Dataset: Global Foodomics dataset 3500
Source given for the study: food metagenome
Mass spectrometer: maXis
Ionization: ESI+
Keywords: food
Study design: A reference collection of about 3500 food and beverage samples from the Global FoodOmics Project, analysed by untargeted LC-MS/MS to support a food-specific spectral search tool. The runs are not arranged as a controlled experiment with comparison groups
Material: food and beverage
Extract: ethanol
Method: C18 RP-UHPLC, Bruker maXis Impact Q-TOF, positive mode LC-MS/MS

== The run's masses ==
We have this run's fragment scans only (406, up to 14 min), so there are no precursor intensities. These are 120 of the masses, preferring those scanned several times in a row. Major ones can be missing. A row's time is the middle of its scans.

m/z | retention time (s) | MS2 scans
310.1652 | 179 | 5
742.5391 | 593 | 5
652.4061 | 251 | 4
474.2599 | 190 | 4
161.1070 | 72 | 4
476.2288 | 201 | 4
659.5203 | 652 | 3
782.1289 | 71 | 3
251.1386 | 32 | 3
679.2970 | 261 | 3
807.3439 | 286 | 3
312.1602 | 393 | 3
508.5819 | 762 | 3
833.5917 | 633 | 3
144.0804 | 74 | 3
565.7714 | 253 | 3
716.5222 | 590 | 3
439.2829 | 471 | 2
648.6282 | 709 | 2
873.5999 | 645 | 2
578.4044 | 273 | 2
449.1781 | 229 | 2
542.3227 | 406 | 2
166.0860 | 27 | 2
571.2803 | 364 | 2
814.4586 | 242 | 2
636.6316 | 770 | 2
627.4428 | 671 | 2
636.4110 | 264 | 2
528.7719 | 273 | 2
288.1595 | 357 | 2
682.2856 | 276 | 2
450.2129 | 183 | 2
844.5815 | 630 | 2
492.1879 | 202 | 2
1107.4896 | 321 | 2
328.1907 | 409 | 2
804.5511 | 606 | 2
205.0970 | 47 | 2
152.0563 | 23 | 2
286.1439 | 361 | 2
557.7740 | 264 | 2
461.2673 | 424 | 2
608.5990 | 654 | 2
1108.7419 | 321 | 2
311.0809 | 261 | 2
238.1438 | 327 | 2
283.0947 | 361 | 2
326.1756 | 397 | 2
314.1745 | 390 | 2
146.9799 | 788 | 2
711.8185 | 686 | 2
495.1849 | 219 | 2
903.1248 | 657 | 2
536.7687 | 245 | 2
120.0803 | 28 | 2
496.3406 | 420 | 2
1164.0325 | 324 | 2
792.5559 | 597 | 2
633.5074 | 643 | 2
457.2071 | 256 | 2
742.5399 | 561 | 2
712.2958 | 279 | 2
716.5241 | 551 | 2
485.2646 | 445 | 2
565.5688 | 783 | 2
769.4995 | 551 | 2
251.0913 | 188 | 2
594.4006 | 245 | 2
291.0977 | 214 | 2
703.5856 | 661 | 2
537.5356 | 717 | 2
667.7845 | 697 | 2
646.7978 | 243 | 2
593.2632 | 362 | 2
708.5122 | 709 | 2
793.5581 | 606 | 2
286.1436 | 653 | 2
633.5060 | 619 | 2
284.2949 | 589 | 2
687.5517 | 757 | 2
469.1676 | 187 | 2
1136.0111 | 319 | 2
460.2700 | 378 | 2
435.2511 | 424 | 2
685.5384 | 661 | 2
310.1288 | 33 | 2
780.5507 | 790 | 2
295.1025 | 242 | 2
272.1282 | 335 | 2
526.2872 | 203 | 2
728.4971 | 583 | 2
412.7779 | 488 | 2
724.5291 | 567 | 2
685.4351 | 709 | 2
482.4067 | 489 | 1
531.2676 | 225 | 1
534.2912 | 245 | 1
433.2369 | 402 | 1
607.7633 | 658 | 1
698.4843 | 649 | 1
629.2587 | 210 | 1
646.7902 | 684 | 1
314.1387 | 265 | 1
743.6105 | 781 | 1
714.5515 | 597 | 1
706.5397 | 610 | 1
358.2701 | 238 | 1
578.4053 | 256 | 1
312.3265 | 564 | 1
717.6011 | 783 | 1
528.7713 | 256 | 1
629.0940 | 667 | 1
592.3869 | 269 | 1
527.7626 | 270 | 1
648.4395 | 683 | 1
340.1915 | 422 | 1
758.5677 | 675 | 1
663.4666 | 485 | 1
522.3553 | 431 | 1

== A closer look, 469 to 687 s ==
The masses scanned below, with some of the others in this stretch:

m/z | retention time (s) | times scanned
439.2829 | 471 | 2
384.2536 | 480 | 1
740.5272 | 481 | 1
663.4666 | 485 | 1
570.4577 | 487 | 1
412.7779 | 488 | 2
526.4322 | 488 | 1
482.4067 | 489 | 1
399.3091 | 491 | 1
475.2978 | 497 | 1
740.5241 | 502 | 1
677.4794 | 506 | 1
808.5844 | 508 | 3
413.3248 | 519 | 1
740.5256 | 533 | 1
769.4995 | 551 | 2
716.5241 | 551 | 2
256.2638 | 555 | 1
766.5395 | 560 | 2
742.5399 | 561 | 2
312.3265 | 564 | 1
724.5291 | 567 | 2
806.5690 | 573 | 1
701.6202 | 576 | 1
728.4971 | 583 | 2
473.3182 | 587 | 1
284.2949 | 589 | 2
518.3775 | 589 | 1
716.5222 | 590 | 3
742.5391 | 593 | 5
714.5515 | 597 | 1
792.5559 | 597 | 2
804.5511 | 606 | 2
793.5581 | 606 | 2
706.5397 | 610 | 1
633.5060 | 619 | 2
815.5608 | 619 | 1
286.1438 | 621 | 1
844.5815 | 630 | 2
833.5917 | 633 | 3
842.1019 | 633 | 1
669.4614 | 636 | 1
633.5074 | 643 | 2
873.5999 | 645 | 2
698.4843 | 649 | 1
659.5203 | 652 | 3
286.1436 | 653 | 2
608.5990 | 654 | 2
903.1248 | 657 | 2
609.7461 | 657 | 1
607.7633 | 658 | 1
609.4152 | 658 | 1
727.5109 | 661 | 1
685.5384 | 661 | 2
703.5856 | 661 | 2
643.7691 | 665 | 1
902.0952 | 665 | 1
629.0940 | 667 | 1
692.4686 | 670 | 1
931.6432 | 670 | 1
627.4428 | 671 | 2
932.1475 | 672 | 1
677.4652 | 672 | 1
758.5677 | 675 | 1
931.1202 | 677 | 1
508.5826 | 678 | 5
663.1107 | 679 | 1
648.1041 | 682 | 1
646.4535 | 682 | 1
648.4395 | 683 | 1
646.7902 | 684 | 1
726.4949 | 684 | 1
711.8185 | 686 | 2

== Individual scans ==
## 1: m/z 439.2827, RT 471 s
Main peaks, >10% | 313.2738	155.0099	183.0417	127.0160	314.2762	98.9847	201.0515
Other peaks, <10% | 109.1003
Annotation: [M+H]+ of C21H43O7P; a weak lead is CCCCCCCCCCCCCCCC(=O)OCC(O)COP(=O)(O)OCC or something close to it. (p = 0.69) Likely class: Glycerophospholipids.

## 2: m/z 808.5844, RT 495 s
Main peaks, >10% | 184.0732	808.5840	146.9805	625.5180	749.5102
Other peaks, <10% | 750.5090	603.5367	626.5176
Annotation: Mass differences fit C3H9N to 749.5102. A weak lead: PC 38:5, C46H82NO8P, [M+H]+. This scan alone may not settle the call. (p = 0.68)

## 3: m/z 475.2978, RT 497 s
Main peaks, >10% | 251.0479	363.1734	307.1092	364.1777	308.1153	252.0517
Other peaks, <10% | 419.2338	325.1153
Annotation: C28H44O4P+; most likely C28H43O4P as [M+H]+. No structure assigned.

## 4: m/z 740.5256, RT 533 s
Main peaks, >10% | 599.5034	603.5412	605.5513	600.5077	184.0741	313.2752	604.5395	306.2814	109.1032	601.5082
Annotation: Mass differences fit C2H8NO4P to 599.5034. Ion formula C41H75NO8P+; adduct and structure open. This scan alone may not settle the call. (p = 0.91)

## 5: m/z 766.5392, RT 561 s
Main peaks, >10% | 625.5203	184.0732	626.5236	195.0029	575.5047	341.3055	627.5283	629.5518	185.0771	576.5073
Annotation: Ion formula C43H77NO8P+; adduct and structure open. (p = 0.99) Likely class: Glycerophospholipids.

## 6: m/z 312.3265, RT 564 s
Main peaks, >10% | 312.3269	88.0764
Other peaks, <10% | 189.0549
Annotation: Ion formula C20H42NO+; adduct and structure open. This scan alone may not settle the call. (p = 0.97).
Chance of each structure for C20H41NO [M+H]+:
  4-hexadecylmorpholine, CCCCCCCCCCCCCCCCN1CCOCC1 (0.06)
  N-hexadecylbutanamide, CCCCCCCCCCCCCCCCNC(=O)CCC (0.06)
  N-hexadecyl-2-methylpropanamide, CCCCCCCCCCCCCCCCNC(=O)C(C)C (0.03)
  Icosanamide, CCCCCCCCCCCCCCCCCCCC(N)=O (0.03)
  other (0.82)

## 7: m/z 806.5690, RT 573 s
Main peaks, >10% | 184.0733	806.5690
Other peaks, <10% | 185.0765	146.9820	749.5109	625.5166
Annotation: C46H81NO8P+; most likely C46H80NO8P as [M+H]+. No structure assigned. (p = 0.93) Likely class: Glycerophospholipids.

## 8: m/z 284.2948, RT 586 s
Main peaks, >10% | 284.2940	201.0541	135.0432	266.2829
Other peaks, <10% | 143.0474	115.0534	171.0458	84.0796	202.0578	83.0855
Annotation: Mass differences fit H2O to 266.2829. C18H38NO+; most likely C18H37NO as [M+H]+. No structure assigned.

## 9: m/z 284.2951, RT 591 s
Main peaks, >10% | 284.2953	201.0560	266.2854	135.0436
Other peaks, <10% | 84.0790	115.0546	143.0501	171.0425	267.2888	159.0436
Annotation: Ion formula C18H38NO+; adduct and structure open. This scan alone may not settle the call.

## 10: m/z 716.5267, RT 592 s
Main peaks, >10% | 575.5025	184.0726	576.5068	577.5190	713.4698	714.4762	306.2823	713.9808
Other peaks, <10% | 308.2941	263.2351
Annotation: Ion formula C39H75NO8P+; adduct and structure open. (p = 0.95) Likely class: Glycerophospholipids. This scan alone may not settle the call.

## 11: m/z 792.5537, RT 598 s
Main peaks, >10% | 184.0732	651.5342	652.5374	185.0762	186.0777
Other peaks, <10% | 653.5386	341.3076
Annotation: Ion formula C45H79NO8P+; adduct and structure open. (p = 0.97) Likely class: Glycerophospholipids.

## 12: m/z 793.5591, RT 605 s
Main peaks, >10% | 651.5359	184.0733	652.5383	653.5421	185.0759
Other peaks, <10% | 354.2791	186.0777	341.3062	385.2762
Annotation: Ion formula C45H79NO8P+; adduct and structure open. (p = 0.95) Likely class: Glycerophospholipids. The selected precursor is its M+1 isotope peak.

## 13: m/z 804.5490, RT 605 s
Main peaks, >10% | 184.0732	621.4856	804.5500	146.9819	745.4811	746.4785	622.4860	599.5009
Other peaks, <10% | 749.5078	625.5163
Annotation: Ion formula C44H80NNaO8P+; adduct and structure open. (p = 0.98) Likely class: Glycerophospholipids.

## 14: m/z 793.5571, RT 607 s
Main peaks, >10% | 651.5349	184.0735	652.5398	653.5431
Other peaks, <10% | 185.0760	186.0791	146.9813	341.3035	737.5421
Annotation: Ion formula C45H79NO8P+; adduct and structure open. (p = 0.96) Likely class: Glycerophospholipids. The selected precursor is its M+1 isotope peak.

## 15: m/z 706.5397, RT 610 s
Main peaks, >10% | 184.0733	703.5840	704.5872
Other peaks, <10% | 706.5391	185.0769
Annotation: Fragments are those of a phosphatidylcholine. Mass fits PC 30:0, C38H76NO8P, as [M+H]+. Sum composition; the individual chains are not resolved.

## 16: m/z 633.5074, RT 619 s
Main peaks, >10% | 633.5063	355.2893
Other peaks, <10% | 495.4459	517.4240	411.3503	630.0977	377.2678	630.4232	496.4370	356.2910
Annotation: Best ion formula, uncertain: C37H70NaO6+.

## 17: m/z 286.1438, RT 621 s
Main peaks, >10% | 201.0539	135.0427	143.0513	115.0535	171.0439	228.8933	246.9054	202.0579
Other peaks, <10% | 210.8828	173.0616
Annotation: Ion formula C17H20NO3+; adduct and structure open. This scan alone may not settle the call. (p = 0.98)

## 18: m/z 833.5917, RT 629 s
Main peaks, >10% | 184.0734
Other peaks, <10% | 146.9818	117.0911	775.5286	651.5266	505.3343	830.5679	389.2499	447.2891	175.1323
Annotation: A weak lead: PC 40:7, C48H82NO8P, [M+H]+. The selected precursor is its M+1 isotope peak. (p = 0.64)

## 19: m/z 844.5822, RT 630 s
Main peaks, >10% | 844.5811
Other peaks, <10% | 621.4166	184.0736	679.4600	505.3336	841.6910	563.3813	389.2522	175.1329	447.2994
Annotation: Best ion formula, uncertain: C47H84NNaO8P+. This ion alone may not settle the call.

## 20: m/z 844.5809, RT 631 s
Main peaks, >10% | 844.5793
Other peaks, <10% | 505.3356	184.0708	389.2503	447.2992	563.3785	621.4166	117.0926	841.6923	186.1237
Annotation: Best ion formula, uncertain: C47H84NNaO8P+. This ion alone may not settle the call. (p = 0.60)

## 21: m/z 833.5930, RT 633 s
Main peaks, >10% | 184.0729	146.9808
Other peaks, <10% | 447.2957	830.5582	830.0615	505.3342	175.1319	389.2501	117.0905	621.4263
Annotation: A weak lead: PC 40:7, C48H82NO8P, [M+H]+. The selected precursor is its M+1 isotope peak. (p = 0.51)

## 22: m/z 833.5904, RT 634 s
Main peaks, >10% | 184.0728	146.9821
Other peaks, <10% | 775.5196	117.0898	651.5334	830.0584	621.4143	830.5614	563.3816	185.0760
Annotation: A weak lead: PC 40:7, C48H82NO8P, [M+H]+. The selected precursor is its M+1 isotope peak. (p = 0.55)

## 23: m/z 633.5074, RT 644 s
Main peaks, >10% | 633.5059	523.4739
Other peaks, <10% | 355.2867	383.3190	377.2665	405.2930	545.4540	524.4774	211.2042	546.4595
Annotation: Ion formula C37H70NaO6+; adduct and structure open. This scan alone may not settle the call.

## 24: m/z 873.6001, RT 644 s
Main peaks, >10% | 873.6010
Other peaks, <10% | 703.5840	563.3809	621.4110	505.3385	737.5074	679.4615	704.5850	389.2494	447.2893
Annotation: No formula scored well. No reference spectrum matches.

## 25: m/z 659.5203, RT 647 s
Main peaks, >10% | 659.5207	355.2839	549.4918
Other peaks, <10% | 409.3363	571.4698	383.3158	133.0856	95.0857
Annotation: C39H72NaO6+; most likely C39H72O6 as [M+Na]+. No structure assigned. This scan alone may not settle the call. (p = 0.77)

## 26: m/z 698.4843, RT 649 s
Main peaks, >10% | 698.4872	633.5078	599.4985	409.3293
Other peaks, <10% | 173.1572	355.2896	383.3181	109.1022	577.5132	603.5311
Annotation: Best ion formula, uncertain: C39H70O8P+. The selected precursor is its M+1 isotope peak.

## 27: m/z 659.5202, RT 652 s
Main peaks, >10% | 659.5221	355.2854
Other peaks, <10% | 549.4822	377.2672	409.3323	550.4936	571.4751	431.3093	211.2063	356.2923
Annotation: Ion formula C39H72NaO6+; adduct and structure open. (p = 1.00)

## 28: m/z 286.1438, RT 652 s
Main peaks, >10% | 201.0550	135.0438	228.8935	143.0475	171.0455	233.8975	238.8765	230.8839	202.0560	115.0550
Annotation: Ion formula C17H20NO3+; adduct and structure open. This scan alone may not settle the call.

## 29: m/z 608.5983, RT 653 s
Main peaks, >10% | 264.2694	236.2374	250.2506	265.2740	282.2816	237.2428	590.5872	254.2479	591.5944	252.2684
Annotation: Mass differences fit H2O to 590.5872. Ion formula C39H78NO3+; adduct and structure open. This scan alone may not settle the call.

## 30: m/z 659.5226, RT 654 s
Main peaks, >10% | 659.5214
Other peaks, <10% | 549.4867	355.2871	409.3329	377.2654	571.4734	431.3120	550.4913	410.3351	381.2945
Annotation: Best ion formula, uncertain: C39H72NaO6+.

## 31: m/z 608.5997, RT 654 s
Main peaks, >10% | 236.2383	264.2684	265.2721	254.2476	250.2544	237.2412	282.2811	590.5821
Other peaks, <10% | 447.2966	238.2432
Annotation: Ion formula C39H78NO3+; adduct and structure open. This scan alone may not settle the call.

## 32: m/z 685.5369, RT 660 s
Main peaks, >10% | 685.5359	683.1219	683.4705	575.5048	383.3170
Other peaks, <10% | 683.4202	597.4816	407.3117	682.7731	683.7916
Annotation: Ion formula C41H74NaO6+; adduct and structure open. This scan alone may not settle the call.

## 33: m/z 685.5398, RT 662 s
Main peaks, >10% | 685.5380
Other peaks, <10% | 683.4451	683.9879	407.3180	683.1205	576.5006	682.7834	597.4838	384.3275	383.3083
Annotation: Ion formula C41H74NaO6+; adduct and structure open. This scan alone may not settle the call.

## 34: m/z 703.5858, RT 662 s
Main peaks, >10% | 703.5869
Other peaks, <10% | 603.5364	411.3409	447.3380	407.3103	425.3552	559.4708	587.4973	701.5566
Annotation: Best ion formula, uncertain: C42H80NaO6+.

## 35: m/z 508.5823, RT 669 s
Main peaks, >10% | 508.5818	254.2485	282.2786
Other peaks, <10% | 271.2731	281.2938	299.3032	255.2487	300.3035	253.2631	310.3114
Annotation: Best ion formula, uncertain: C35H74N+. This scan alone may not settle the call.

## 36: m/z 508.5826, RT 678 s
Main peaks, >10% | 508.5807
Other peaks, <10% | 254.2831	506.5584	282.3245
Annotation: Best ion formula, uncertain: C35H74N+.

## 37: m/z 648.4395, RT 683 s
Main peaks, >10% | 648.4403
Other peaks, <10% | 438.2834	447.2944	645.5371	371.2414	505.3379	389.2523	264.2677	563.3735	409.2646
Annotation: Best ion formula, uncertain: C39H63NNaO3S+. This scan alone may not settle the call. (p = 0.66)

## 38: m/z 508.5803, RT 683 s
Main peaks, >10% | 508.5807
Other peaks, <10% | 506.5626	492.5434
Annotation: Best ion formula, uncertain: C35H74N+. This scan alone may not settle the call.

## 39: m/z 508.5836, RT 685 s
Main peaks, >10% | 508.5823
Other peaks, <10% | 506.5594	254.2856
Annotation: Best ion formula, uncertain: C35H74N+. This scan alone may not settle the call.

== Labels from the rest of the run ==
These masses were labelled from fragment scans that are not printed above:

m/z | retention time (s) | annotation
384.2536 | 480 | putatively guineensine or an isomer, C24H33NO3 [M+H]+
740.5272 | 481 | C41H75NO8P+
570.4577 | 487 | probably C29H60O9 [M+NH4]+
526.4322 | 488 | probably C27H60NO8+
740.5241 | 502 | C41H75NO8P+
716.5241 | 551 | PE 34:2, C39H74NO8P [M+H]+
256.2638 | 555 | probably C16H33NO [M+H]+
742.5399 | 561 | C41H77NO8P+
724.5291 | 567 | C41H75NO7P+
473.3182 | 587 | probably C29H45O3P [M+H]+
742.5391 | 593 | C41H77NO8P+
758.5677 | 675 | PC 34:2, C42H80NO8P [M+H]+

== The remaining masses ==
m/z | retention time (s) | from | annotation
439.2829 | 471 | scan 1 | tentatively CCCCCCCCCCCCCCCC(=O)OCC(O)COP(=O)(O)OCC or an isomer, C21H43O7P [M+H]+
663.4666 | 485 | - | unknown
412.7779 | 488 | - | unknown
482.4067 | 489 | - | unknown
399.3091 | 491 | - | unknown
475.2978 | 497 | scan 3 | probably C28H43O4P [M+H]+
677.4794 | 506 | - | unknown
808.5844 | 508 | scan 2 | tentatively PC 38:5, C46H82NO8P [M+H]+
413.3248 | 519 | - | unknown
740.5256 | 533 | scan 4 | probably C41H75NO8P+
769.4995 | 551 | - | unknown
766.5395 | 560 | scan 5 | C43H77NO8P+
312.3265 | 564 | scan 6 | probably C20H42NO+
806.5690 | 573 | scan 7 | probably C46H80NO8P [M+H]+
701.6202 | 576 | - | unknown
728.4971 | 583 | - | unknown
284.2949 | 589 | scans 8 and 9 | probably C18H37NO [M+H]+
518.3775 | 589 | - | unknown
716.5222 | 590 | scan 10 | probably C39H75NO8P+
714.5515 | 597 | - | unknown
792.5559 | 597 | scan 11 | C45H79NO8P+
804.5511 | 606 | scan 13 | C44H80NNaO8P+
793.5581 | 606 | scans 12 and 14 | perhaps an isotope peak of C45H79NO8P+
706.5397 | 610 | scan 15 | PC 30:0, C38H76NO8P [M+H]+
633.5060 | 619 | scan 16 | tentatively C37H70NaO6+
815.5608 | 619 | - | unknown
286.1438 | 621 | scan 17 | probably C17H20NO3+
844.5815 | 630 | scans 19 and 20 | tentatively C47H84NNaO8P+
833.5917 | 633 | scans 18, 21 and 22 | perhaps an isotope peak of C48H83NO8P+
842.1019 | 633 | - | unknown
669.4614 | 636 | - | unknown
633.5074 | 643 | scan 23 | probably C37H70NaO6+
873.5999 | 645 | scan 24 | unknown
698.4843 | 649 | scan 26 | perhaps an isotope peak of C39H70O8P+
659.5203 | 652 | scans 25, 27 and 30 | probably C39H72O6 [M+Na]+
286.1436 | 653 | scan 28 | probably C17H20NO3+
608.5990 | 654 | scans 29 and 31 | probably C39H78NO3+
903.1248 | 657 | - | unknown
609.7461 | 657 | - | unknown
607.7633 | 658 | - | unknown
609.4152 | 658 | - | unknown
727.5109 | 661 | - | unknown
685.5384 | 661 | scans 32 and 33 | probably C41H74NaO6+
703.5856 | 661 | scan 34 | tentatively C42H80NaO6+
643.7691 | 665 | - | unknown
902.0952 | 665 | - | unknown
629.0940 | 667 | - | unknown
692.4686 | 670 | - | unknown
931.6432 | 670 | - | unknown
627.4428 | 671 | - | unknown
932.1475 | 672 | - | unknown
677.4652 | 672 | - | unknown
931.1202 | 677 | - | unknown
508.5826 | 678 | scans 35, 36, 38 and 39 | tentatively C35H74N+
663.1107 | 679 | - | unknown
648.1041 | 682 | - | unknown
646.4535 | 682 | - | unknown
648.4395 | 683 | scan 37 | tentatively C39H63NNaO3S+
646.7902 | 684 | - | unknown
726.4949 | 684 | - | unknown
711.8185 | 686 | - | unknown